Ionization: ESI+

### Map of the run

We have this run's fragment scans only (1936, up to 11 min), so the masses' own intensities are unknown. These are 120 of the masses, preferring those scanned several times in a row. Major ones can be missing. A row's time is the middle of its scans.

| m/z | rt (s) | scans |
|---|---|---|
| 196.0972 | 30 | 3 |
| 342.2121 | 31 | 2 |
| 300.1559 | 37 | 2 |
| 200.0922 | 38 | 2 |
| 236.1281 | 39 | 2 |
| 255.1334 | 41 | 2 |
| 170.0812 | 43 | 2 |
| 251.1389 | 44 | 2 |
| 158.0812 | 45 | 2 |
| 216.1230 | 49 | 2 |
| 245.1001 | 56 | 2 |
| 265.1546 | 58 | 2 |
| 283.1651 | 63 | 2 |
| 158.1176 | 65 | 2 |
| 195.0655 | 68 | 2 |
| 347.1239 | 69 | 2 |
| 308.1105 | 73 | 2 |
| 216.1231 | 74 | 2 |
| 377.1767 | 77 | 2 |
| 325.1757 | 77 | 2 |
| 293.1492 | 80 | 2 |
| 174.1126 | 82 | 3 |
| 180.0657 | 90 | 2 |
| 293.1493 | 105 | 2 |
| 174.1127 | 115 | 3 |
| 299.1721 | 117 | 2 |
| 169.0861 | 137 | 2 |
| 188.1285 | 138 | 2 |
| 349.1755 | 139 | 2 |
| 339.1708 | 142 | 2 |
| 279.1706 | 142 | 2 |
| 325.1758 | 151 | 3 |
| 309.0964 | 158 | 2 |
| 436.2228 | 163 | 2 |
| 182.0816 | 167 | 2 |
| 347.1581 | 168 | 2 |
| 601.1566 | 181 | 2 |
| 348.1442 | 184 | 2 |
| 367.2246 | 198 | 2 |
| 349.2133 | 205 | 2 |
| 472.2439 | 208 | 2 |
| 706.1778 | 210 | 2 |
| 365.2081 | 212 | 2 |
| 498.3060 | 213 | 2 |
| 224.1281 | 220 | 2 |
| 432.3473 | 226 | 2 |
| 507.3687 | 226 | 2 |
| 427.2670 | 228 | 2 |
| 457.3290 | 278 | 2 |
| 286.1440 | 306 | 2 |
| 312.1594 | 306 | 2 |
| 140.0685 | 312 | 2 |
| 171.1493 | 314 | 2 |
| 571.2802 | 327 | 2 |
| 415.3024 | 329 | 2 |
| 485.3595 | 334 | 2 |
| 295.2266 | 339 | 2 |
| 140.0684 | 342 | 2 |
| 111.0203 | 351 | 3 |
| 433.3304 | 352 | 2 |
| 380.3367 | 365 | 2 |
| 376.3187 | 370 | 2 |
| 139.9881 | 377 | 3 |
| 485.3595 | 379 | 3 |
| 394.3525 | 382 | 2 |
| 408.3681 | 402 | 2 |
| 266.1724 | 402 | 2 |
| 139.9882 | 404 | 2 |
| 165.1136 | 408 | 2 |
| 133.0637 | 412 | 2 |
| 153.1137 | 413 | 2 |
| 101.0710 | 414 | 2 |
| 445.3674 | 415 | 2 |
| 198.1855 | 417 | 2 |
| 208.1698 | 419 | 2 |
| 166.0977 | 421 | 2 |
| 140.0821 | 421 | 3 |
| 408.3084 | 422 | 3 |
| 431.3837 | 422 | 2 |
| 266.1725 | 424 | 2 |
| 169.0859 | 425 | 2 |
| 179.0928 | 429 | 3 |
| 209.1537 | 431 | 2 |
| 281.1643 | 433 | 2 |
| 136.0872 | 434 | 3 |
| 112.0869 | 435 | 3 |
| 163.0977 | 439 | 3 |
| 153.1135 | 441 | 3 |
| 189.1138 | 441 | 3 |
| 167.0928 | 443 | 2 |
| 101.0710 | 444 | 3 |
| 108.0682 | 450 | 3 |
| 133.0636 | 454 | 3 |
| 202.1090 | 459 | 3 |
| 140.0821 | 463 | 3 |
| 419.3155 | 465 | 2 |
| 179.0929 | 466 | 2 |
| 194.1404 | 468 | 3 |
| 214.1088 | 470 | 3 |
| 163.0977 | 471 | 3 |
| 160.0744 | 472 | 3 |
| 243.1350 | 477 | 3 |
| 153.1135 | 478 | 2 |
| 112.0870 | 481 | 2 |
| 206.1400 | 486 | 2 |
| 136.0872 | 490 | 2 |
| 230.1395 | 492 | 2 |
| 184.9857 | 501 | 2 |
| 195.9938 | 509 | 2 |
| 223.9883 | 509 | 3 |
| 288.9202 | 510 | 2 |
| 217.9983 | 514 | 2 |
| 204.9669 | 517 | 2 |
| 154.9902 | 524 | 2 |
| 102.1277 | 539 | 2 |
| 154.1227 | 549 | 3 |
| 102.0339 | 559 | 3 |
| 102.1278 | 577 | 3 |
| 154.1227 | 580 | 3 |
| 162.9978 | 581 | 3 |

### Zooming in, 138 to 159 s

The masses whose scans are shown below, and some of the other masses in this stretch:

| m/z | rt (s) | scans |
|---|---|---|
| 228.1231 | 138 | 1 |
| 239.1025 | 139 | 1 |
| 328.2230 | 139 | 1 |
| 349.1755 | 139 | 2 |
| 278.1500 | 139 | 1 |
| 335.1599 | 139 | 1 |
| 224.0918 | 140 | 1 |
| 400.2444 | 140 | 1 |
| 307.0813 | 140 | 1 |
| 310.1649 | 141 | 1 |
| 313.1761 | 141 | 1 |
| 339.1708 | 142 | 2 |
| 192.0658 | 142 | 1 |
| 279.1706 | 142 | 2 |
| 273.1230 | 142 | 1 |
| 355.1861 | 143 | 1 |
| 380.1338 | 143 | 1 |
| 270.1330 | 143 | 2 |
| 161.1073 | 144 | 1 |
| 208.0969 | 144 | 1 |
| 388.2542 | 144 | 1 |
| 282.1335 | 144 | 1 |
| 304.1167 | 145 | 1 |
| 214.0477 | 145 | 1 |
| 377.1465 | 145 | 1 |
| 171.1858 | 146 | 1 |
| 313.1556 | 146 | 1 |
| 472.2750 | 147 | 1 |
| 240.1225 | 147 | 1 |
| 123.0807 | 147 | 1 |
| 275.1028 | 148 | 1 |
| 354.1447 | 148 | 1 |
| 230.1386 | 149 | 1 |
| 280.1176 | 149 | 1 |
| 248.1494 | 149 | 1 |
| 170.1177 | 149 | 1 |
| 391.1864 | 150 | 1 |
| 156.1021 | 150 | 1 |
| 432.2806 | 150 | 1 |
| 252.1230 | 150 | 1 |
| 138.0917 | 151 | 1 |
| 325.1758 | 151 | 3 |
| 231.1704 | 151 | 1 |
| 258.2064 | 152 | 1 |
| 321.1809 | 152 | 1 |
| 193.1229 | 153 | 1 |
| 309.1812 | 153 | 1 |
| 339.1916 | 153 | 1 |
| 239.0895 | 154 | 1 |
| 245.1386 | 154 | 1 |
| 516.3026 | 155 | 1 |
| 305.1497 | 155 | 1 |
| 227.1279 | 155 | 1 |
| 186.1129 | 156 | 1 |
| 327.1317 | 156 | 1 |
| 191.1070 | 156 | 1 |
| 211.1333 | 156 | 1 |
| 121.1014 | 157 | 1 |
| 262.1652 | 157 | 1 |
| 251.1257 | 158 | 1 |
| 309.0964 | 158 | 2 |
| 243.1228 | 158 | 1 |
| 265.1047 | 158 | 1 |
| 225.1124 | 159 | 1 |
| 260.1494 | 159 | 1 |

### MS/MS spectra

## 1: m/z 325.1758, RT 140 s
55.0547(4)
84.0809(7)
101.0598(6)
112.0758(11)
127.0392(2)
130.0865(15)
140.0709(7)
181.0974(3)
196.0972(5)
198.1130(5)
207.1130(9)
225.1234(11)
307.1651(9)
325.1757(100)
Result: Tentative composition C16H25N2O5+. Estimated probability 0.80.
Peak assignments: 325.1757 C16H25N2O5+ precursor | 307.1651 C16H23N2O4+ loss of H2O | 225.1234 C11H17N2O3+ | 207.1130 C11H15N2O2+ | 198.1130 C10H16NO3+ | 196.0972 C10H14NO3+ | 181.0974 C9H13N2O2+ | 140.0709 C7H10NO2+ | 130.0865 C6H12NO2+ | 127.0392 C6H7O3+ | 112.0758 C6H10NO+ | 101.0598 C5H9O2+ | 84.0809 C5H10N+ | 55.0547 C4H7+

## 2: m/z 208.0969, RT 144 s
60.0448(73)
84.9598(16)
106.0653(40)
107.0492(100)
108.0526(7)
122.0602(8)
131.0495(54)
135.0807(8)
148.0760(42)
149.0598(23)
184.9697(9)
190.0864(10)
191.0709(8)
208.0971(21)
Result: Composition C11H14NO3+; not identified further. Estimated probability 0.94.
Peak assignments: 208.0971 C11H14NO3+ precursor | 191.0709 C11H11O3+ loss of NH3 | 190.0864 C11H12NO2+ loss of H2O | 149.0598 C9H9O2+ loss of C2H5NO | 148.0760 C9H10NO+ loss of C2H4O2 | 135.0807 C9H11O+ loss of C2H3NO2 | 131.0495 C9H7O+ loss of C2H7NO2 | 122.0602 C7H8NO+ loss of C4H6O2 | 107.0492 C7H7O+ | 106.0653 C7H8N+ | 60.0448 C2H6NO+

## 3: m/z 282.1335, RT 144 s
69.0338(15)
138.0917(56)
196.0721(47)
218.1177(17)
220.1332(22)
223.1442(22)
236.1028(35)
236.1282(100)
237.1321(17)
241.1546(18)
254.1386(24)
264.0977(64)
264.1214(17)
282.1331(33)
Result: C14H20NO5+; most likely C14H19NO5 as [M+H]+. No structure assigned. Estimated probability 0.92.
Peak assignments: 282.1331 C14H20NO5+ precursor | 254.1386 C13H20NO4+ loss of CO | 236.1282 C13H18NO3+ loss of CH2O2 | 220.1332 C13H18NO2+ loss of CH2O3 | 218.1177 C13H16NO2+ loss of CH2O2 + H2O | 138.0917 C8H12NO+ | 69.0338 C4H5O+

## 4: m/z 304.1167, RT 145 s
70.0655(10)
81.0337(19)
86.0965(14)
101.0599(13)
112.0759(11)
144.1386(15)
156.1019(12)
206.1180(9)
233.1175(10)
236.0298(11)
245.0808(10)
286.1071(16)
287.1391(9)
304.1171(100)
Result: C14H19NNaO5+; most likely C14H19NO5 as [M+Na]+. No structure assigned. Another ion of the same compound would help confirm this. Estimated probability 0.74.
Peak assignments: 304.1171 C14H19NNaO5+ precursor | 245.0808 C14H13O4+ | 233.1175 C14H17O3+ loss of H2NNaO2 | 206.1180 C12H16NO2+ loss of C2H3NaO3 | 156.1019 C8H14NO2+ | 112.0759 C6H10NO+ | 101.0599 C5H9O2+ | 86.0965 C5H12N+ | 81.0337 C5H5O+ | 70.0655 C4H8N+

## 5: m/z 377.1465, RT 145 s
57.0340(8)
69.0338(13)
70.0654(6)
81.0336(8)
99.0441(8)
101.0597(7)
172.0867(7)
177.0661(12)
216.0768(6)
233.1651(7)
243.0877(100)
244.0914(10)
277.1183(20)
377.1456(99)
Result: Formula C17H20N4O6, ion [M+H]+. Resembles Riboflavin (O=c1nc2n(CC(O)C(O)C(O)CO)c3cc(C)c(C)cc3nc-2c(=O)[nH]1) but not peak for peak; possibly an isomer.
Peak assignments: 377.1456 C17H21N4O6+ precursor | 243.0877 C12H11N4O2+ | 216.0768 C11H10N3O2+ | 172.0867 C10H10N3+ | 99.0441 C5H7O2+ | 81.0336 C5H5O+ | 69.0338 C4H5O+ | 57.0340 C3H5O+

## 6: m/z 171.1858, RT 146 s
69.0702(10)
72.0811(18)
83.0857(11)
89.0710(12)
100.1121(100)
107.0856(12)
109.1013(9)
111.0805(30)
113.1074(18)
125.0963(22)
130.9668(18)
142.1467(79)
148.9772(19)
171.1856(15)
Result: C10H23N2+; most likely C10H22N2 as [M+H]+. No structure assigned. Estimated probability 0.84.
Peak assignments: 171.1856 C10H23N2+ precursor | 113.1074 C6H13N2+ loss of C4H10 | 100.1121 C6H14N+ loss of C4H9N | 83.0857 C6H11+ loss of C4H12N2 | 72.0811 C4H10N+ loss of C6H13N | 69.0702 C5H9+

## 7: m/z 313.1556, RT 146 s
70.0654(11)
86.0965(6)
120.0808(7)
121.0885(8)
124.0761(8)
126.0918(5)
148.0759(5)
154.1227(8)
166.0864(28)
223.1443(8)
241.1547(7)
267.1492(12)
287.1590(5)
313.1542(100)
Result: C18H21N2O3+; most likely C18H20N2O3 as [M+H]+. No structure assigned. Estimated probability 0.86. Class: Carboxylic acids and derivatives. A better scan would help confirm this.
Peak assignments: 313.1542 C18H21N2O3+ precursor | 267.1492 C17H19N2O+ loss of CH2O2 | 166.0864 C9H12NO2+ | 154.1227 C9H16NO+ | 148.0759 C9H10NO+ | 126.0918 C7H12NO+ | 124.0761 C7H10NO+ | 121.0885 C8H11N+• | 120.0808 C8H10N+ | 86.0965 C5H12N+ | 70.0654 C4H8N+
Structure candidates for C18H20N2O3 [M+H]+, most likely first: Phe-Phe, NC(Cc1ccccc1)C(=O)NC(Cc1ccccc1)C(=O)O (0.38) | none of these (0.62)

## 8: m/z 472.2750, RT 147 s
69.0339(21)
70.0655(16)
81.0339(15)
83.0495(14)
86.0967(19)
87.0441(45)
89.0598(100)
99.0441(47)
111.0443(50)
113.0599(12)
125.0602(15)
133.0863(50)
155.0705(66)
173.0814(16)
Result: Composition C20H42NO11+; not identified further. Estimated probability 0.97.
Peak assignments: 173.0814 C8H13O4+ | 155.0705 C8H11O3+ | 133.0863 C6H13O3+ | 125.0602 C7H9O2+ | 113.0599 C6H9O2+ | 111.0443 C6H7O2+ | 99.0441 C5H7O2+ | 89.0598 C4H9O2+ | 87.0441 C4H7O2+ | 83.0495 C5H7O+ | 81.0339 C5H5O+ | 69.0339 C4H5O+

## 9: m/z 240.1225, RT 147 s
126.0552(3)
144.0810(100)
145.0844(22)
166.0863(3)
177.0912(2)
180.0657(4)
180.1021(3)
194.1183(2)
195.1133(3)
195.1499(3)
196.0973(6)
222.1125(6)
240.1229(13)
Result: C12H18NO4+; most likely C12H17NO4 as [M+H]+. No structure assigned. Estimated probability 0.82.
Peak assignments: 240.1229 C12H18NO4+ precursor | 222.1125 C12H16NO3+ loss of H2O | 196.0973 C10H14NO3+ loss of C2H4O | 180.0657 C9H10NO3+ loss of C3H8O | 144.0810 C10H10N+

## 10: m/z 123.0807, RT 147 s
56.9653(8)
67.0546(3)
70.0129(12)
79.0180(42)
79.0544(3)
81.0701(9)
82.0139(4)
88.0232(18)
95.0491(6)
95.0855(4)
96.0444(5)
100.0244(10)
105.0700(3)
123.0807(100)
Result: C8H11O+; most likely C8H10O as [M+H]+. No structure assigned. Estimated probability 0.97.
Peak assignments: 123.0807 C8H11O+ precursor | 105.0700 C8H9+ loss of H2O | 95.0855 C7H11+ loss of CO | 95.0491 C6H7O+ loss of C2H4 | 81.0701 C6H9+ loss of C2H2O | 79.0544 C6H7+ loss of C2H4O | 79.0180 C5H3O+ loss of C3H8 | 67.0546 C5H7+ loss of C3H4O

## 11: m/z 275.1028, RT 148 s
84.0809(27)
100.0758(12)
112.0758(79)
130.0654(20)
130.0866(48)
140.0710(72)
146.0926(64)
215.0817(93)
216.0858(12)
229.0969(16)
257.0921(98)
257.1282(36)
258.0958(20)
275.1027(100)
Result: C14H15N2O4+; most likely C14H14N2O4 as [M+H]+. No structure assigned. Estimated probability 0.80.
Peak assignments: 275.1027 C14H15N2O4+ precursor | 257.0921 C14H13N2O3+ loss of H2O | 229.0969 C13H13N2O2+ loss of CH2O2 | 215.0817 C12H11N2O2+ loss of C2H4O2 | 140.0710 C7H10NO2+ | 130.0654 C9H8N+ | 112.0758 C6H10NO+ | 100.0758 C5H10NO+ | 84.0809 C5H10N+

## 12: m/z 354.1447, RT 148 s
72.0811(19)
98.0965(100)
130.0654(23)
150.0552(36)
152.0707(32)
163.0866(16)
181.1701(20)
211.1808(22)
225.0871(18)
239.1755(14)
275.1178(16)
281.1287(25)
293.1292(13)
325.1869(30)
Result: Tentative composition C19H20N3O4+. Estimated probability 0.58.
Peak assignments: 293.1292 C18H17N2O2+ loss of CH3NO2 | 281.1287 C17H17N2O2+ loss of C2H3NO2 | 275.1178 C18H15N2O+ loss of CH5NO3 | 225.0871 C10H13N2O4+ | 163.0866 C9H11N2O+ | 152.0707 C8H10NO2+ | 150.0552 C8H8NO2+ | 130.0654 C9H8N+ | 98.0965 C6H12N+ | 72.0811 C4H10N+
Structure candidates for C19H19N3O4 [M+H]+, most likely first: Cc1ncc(CO)c(C2NC(C(=O)O)Cc3c2[nH]c2ccccc32)c1O (0.44) | none of these (0.56)

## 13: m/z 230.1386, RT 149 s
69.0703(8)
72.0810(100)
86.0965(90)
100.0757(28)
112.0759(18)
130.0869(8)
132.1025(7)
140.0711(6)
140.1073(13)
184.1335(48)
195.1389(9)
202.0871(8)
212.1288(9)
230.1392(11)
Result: Composition C11H20NO4+; not identified further. Estimated probability 1.00. Class: Carboxylic acids and derivatives.
Peak assignments: 230.1392 C11H20NO4+ precursor | 212.1288 C11H18NO3+ loss of H2O | 184.1335 C10H18NO2+ loss of CH2O2 | 140.1073 C8H14NO+ loss of C3H6O3 | 140.0711 C7H10NO2+ loss of C4H10O2 | 132.1025 C6H14NO2+ loss of C5H6O2 | 130.0869 C6H12NO2+ | 112.0759 C6H10NO+ | 100.0757 C5H10NO+ | 86.0965 C5H12N+ | 72.0810 C4H10N+ | 69.0703 C5H9+

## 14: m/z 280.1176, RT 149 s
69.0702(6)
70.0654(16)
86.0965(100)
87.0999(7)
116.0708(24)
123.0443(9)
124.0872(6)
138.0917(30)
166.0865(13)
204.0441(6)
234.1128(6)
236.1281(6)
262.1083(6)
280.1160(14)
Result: C14H18NO5+; most likely C14H17NO5 as [M+H]+. No structure assigned. Estimated probability 0.81. Class: Carboxylic acids and derivatives.
Peak assignments: 280.1160 C14H18NO5+ precursor | 262.1083 C14H16NO4+ loss of H2O | 236.1281 C13H18NO3+ loss of CO2 | 234.1128 C13H16NO3+ loss of CH2O2 | 166.0865 C9H12NO2+ | 138.0917 C8H12NO+ | 123.0443 C7H7O2+ | 116.0708 C5H10NO2+ | 86.0965 C5H12N+ | 70.0654 C4H8N+ | 69.0702 C5H9+

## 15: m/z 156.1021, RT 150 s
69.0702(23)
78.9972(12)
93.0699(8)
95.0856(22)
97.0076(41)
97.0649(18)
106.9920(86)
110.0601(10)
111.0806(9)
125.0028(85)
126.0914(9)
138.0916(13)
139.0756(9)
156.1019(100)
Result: C8H14NO2+; most likely C8H13NO2 as [M+H]+. No structure assigned. Some main peaks are unassigned, so the spectrum may be mixed.

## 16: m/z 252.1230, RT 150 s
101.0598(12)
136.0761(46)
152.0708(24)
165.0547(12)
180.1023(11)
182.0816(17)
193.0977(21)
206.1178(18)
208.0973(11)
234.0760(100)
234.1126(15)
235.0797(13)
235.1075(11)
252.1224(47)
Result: C13H18NO4+; most likely C13H17NO4 as [M+H]+. No structure assigned. Estimated probability 0.82.
Peak assignments: 252.1224 C13H18NO4+ precursor | 234.1126 C13H16NO3+ loss of H2O | 208.0973 C11H14NO3+ loss of C2H4O | 206.1178 C12H16NO2+ loss of CH2O2 | 182.0816 C9H12NO3+ loss of C4H6O | 180.1023 C10H14NO2+ loss of C3H4O2 | 165.0547 C9H9O3+ loss of C4H9NO | 152.0708 C8H10NO2+ | 136.0761 C8H10NO+ | 101.0598 C5H9O2+
Structure candidates for C13H17NO4 [M+H]+, most likely first: CC(C)C(=O)NC(Cc1ccc(O)cc1)C(=O)O (0.06) | Tyr-C4:0, CCCC(=O)NC(Cc1ccc(O)cc1)C(=O)O (0.05) | none of these (0.89)

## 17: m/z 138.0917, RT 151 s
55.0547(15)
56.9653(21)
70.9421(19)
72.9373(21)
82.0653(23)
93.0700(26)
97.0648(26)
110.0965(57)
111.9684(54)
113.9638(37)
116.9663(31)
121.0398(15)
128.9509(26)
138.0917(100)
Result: Comes out with scan 15, and the two masses fit one molecule, C8H13NO2, as [M+H]+ there and [M+H-H2O]+ here. The ion is then C8H12NO+.

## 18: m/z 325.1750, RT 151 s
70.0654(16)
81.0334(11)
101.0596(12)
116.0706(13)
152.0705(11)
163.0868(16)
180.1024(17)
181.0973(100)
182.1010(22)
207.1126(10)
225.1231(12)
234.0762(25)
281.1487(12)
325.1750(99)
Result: Tentative composition C16H25N2O5+. A better scan would help confirm this. Estimated probability 0.61.
Peak assignments: 325.1750 C16H25N2O5+ precursor | 225.1231 C11H17N2O3+ | 207.1126 C11H15N2O2+ | 181.0973 C9H13N2O2+ | 180.1024 C10H14NO2+ | 163.0868 C9H11N2O+ | 152.0705 C8H10NO2+ | 116.0706 C5H10NO2+ | 101.0596 C5H9O2+ | 81.0334 C5H5O+ | 70.0654 C4H8N+

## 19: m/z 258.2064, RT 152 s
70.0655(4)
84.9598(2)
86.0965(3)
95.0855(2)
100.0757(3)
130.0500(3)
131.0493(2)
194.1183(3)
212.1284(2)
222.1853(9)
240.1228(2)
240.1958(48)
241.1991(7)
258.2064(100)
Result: C14H28NO3+; most likely C14H27NO3 as [M+H]+. No structure assigned. Estimated probability 0.86.
Peak assignments: 258.2064 C14H28NO3+ precursor | 240.1958 C14H26NO2+ loss of H2O | 222.1853 C14H24NO+ loss of 2 H2O | 130.0500 C5H8NO3+ | 100.0757 C5H10NO+ | 95.0855 C7H11+ | 86.0965 C5H12N+ | 70.0655 C4H8N+

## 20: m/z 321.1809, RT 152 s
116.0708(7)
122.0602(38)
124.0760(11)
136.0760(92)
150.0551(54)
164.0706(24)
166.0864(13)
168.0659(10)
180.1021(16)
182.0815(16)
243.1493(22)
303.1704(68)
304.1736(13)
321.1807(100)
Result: Tentative composition C17H25N2O4+. Estimated probability 0.77.
Peak assignments: 321.1807 C17H25N2O4+ precursor | 303.1704 C17H23N2O3+ loss of H2O | 243.1493 C15H19N2O+ loss of C2H6O3 | 182.0815 C9H12NO3+ | 180.1021 C10H14NO2+ | 168.0659 C8H10NO3+ | 166.0864 C9H12NO2+ | 164.0706 C9H10NO2+ | 150.0551 C8H8NO2+ | 136.0760 C8H10NO+ | 124.0760 C7H10NO+ | 122.0602 C7H8NO+ | 116.0708 C5H10NO2+

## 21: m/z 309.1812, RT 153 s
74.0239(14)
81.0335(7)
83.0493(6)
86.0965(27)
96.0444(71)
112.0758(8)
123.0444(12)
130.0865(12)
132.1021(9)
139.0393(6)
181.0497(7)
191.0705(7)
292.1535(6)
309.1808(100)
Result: Tentative composition C16H25N2O4+. Estimated probability 0.71. Class: Carboxylic acids and derivatives.
Peak assignments: 309.1808 C16H25N2O4+ precursor | 191.0705 C11H11O3+ | 181.0497 C9H9O4+ | 139.0393 C7H7O3+ | 132.1021 C6H14NO2+ | 130.0865 C6H12NO2+ | 123.0444 C7H7O2+ | 112.0758 C6H10NO+ | 96.0444 C5H6NO+ | 86.0965 C5H12N+ | 83.0493 C5H7O+ | 81.0335 C5H5O+ | 74.0239 C2H4NO2+

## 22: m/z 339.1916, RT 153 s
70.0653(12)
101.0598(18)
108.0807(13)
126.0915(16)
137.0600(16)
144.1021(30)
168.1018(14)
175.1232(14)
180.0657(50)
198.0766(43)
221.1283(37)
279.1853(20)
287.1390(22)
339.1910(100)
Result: Tentative composition C17H27N2O5+. Estimated probability 0.65.
Peak assignments: 339.1910 C17H27N2O5+ precursor | 287.1390 C16H19N2O3+ | 221.1283 C12H17N2O2+ | 198.0766 C9H12NO4+ | 180.0657 C9H10NO3+ | 175.1232 C11H15N2+ | 168.1018 C9H14NO2+ | 144.1021 C7H14NO2+ | 137.0600 C8H9O2+ | 126.0915 C7H12NO+ | 108.0807 C7H10N+ | 101.0598 C5H9O2+ | 70.0653 C4H8N+

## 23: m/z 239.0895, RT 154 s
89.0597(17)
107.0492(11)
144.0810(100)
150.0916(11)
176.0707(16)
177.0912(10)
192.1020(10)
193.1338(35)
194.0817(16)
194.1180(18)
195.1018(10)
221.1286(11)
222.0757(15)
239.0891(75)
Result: Fragments with one fitting formula: 144.0810 C10H10N+, 89.0597 C4H9O2+. Formula: undetermined. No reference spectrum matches.

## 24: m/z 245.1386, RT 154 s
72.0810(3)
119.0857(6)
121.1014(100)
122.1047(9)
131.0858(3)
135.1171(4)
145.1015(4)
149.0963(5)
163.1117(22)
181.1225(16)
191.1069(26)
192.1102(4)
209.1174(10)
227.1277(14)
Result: C12H21O5+; most likely C12H20O5 as [M+H]+. No structure assigned. Estimated probability 0.99.
Peak assignments: 227.1277 C12H19O4+ loss of H2O | 209.1174 C12H17O3+ loss of 2 H2O | 191.1069 C12H15O2+ loss of 3 H2O | 181.1225 C11H17O2+ loss of CH2O2 + H2O | 163.1117 C11H15O+ | 149.0963 C10H13O+ | 145.1015 C11H13+ | 135.1171 C10H15+ | 121.1014 C9H13+ | 119.0857 C9H11+

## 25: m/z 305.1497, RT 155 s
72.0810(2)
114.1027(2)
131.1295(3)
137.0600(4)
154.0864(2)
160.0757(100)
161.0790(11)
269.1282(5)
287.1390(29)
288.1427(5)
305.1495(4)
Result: C16H21N2O4+; most likely C16H20N2O4 as [M+H]+. No structure assigned. Estimated probability 1.00. Class: Indoles and derivatives.
Peak assignments: 305.1495 C16H21N2O4+ precursor | 287.1390 C16H19N2O3+ loss of H2O | 269.1282 C16H17N2O2+ loss of 2 H2O | 160.0757 C10H10NO+
Structure candidates for C16H20N2O4 [M+H]+, most likely first: O=C(O)CCCCC(=O)NCCc1c[nH]c2ccc(O)cc12 (in silico) (0.20) | none of these (0.80)

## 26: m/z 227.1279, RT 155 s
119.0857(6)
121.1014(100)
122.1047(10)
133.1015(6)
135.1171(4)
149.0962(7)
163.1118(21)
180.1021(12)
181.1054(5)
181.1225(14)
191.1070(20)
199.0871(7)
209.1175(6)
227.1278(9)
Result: Appears at about the same time as scan 24, and together they fit one molecule, C12H20O5, as [M+H]+ there and [M+H-H2O]+ here. The ion is then C12H19O4+.
Peak assignments: 227.1278 C12H19O4+ precursor | 209.1175 C12H17O3+ loss of H2O | 191.1070 C12H15O2+ loss of 2 H2O | 181.1225 C11H17O2+ loss of CH2O2 | 163.1118 C11H15O+ loss of CH2O2 + H2O | 149.0962 C10H13O+ loss of C2H6O3 | 135.1171 C10H15+ loss of C2H4O4 | 133.1015 C10H13+ loss of C2H6O4 | 121.1014 C9H13+ | 119.0857 C9H11+

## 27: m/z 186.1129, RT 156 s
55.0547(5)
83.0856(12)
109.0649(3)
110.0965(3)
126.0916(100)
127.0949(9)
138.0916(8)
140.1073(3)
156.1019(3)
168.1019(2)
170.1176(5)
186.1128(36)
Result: Composition C9H16NO3+; not identified further. Estimated probability 0.99.
Peak assignments: 186.1128 C9H16NO3+ precursor | 138.0916 C8H12NO+ loss of CH4O2 | 126.0916 C7H12NO+ loss of C2H4O2 | 83.0856 C6H11+ | 55.0547 C4H7+

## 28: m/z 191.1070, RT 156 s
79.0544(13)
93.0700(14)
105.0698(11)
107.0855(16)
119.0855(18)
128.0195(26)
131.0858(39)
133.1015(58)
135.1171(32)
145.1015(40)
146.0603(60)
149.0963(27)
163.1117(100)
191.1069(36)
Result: Composition C12H15O2+; not identified further. Estimated probability 0.99.
Peak assignments: 191.1069 C12H15O2+ precursor | 163.1117 C11H15O+ loss of CO | 149.0963 C10H13O+ loss of C2H2O | 145.1015 C11H13+ loss of CH2O2 | 135.1171 C10H15+ loss of C2O2 | 133.1015 C10H13+ loss of C2H2O2 | 131.0858 C10H11+ loss of C2H4O2 | 119.0855 C9H11+ loss of C3H4O2 | 107.0855 C8H11+ loss of C4H4O2 | 105.0698 C8H9+ loss of C4H6O2 | 93.0700 C7H9+ loss of C5H6O2 | 79.0544 C6H7+

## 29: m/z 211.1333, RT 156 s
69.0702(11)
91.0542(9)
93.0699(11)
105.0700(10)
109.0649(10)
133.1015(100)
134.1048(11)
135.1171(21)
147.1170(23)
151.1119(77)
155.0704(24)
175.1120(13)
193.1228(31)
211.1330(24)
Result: Neutral formula C12H18O3 ([M+H]+); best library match Jasmonic acid, SMILES CCC=CCC1C(=O)CCC1CC(=O)O.
Peak assignments: 211.1330 C12H19O3+ precursor | 193.1228 C12H17O2+ loss of H2O | 175.1120 C12H15O+ loss of 2 H2O | 155.0704 C8H11O3+ from *CC1C(=O)CCC1CC(=O)O | 151.1119 C10H15O+ from *C1CCC(=O)C1CC=CCC | 147.1170 C11H15+ loss of CH2O2 + H2O | 133.1015 C10H13+ loss of C2H6O3 | 109.0649 C7H9O+ | 105.0700 C8H9+ | 93.0699 C7H9+ | 91.0542 C7H7+ | 69.0702 C5H9+ from *CC=CCC

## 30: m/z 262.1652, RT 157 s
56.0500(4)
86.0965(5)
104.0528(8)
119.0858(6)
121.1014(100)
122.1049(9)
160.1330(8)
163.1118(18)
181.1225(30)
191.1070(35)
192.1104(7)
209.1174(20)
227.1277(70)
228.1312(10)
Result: Appears at about the same time as scan 24, and together they fit one molecule, C12H20O5, as [M+H]+ there and [M+NH4]+ here. The ion is then C12H24NO5+.
Peak assignments: 227.1277 C12H19O4+ loss of H2O + NH3 | 209.1174 C12H17O3+ loss of 2 H2O + NH3 | 191.1070 C12H15O2+ | 181.1225 C11H17O2+ | 163.1118 C11H15O+ | 160.1330 C8H18NO2+ | 121.1014 C9H13+ | 119.0858 C9H11+

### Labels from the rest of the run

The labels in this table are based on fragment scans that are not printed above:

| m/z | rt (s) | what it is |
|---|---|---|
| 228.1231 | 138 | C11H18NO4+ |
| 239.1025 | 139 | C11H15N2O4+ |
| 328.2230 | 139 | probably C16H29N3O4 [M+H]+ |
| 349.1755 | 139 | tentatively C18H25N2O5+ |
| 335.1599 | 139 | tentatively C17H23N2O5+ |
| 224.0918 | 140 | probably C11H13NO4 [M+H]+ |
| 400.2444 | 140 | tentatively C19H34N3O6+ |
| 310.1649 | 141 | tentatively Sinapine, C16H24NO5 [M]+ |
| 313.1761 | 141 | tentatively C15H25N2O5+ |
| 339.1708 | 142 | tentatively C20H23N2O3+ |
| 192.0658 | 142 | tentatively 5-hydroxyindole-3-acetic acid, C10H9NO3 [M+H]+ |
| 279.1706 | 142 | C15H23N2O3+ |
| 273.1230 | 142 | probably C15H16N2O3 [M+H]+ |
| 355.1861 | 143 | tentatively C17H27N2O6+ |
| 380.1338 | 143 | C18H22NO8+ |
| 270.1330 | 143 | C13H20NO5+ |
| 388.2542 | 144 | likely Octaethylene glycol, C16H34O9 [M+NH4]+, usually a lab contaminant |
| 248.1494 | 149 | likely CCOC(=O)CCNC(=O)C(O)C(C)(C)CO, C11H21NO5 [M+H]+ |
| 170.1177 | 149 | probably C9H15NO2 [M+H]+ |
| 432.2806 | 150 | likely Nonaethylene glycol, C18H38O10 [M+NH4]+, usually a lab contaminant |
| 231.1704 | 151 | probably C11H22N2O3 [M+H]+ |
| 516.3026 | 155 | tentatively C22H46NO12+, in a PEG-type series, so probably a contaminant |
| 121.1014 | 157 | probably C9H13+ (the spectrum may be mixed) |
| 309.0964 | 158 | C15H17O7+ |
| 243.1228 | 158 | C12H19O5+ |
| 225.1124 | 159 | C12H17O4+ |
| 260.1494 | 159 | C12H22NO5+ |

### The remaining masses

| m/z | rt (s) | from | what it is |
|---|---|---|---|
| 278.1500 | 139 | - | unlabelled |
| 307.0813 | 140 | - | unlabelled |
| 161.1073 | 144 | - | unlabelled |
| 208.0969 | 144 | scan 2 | C11H14NO3+ |
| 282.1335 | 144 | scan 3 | probably C14H19NO5 [M+H]+ |
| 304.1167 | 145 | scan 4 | probably C14H19NO5 [M+Na]+ |
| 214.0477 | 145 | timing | probably [M+Na]+ of the molecule that gives 192.0658 (tentatively 5-hydroxyindole-3-acetic acid) |
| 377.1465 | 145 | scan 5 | tentatively Riboflavin or an isomer, C17H20N4O6 [M+H]+ |
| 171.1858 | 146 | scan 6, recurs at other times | probably C10H22N2 [M+H]+ (perhaps background, or a peak's tail) |
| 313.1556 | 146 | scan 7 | probably C18H20N2O3 [M+H]+ |
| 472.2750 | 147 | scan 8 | C20H42NO11+, in a PEG-type series, so probably a contaminant |
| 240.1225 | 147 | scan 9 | probably C12H17NO4 [M+H]+ |
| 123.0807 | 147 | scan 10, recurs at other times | probably C8H10O [M+H]+ (perhaps background, or a peak's tail) |
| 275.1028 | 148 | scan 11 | probably C14H14N2O4 [M+H]+ |
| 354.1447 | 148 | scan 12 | tentatively C19H20N3O4+ |
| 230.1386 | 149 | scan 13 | C11H20NO4+ |
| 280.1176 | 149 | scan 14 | probably C14H17NO5 [M+H]+ |
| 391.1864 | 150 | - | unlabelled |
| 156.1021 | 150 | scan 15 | probably C8H13NO2 [M+H]+ (the spectrum may be mixed) |
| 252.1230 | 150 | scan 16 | probably C13H17NO4 [M+H]+ |
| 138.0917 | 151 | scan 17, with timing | probably [M+H-H2O]+ of the molecule that gives 156.1021 (C8H13NO2) |
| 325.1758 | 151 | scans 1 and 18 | tentatively C16H25N2O5+ |
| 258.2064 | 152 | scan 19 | probably C14H27NO3 [M+H]+ |
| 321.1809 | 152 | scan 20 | tentatively C17H25N2O4+ |
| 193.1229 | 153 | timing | probably [M+H-H2O]+ of the molecule that gives 211.1333 (putatively Jasmonic acid) |
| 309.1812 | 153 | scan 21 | tentatively C16H25N2O4+ |
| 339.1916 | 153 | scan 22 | tentatively C17H27N2O5+ |
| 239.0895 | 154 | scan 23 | unlabelled |
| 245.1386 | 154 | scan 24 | probably C12H20O5 [M+H]+ |
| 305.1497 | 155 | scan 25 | probably C16H20N2O4 [M+H]+ |
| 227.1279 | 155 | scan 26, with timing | probably [M+H-H2O]+ of the molecule that gives 245.1386 (C12H20O5) |
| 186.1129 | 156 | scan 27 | C9H16NO3+ |
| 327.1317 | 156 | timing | probably [M+Na]+ of the molecule that gives 305.1497 (C16H20N2O4) |
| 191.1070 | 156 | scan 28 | C12H15O2+ |
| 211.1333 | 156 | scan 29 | putatively Jasmonic acid, C12H18O3 [M+H]+ |
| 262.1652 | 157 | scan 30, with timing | probably [M+NH4]+ of the molecule that gives 245.1386 (C12H20O5) |
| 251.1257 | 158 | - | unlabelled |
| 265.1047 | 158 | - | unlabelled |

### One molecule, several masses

- At 142 s, 2 masses probably come from one molecule, tentatively 5-hydroxyindole-3-acetic acid (C10H9NO3): 192.0658 [M+H]+ and 214.0477 [M+Na]+.
- At 150 s, 2 masses probably come from one molecule, C8H13NO2: 156.1021 [M+H]+ and 138.0917 [M+H-H2O]+.
- At 154 s, 3 masses probably come from one molecule, C12H20O5: 245.1386 [M+H]+, 262.1652 [M+NH4]+ and 227.1279 [M+H-H2O]+.
- At 155 s, 2 masses probably come from one molecule, C16H20N2O4: 305.1497 [M+H]+ and 327.1317 [M+Na]+.
- At 156 s, 2 masses probably come from one molecule, putatively Jasmonic acid (C12H18O3): 211.1333 [M+H]+ and 193.1229 [M+H-H2O]+.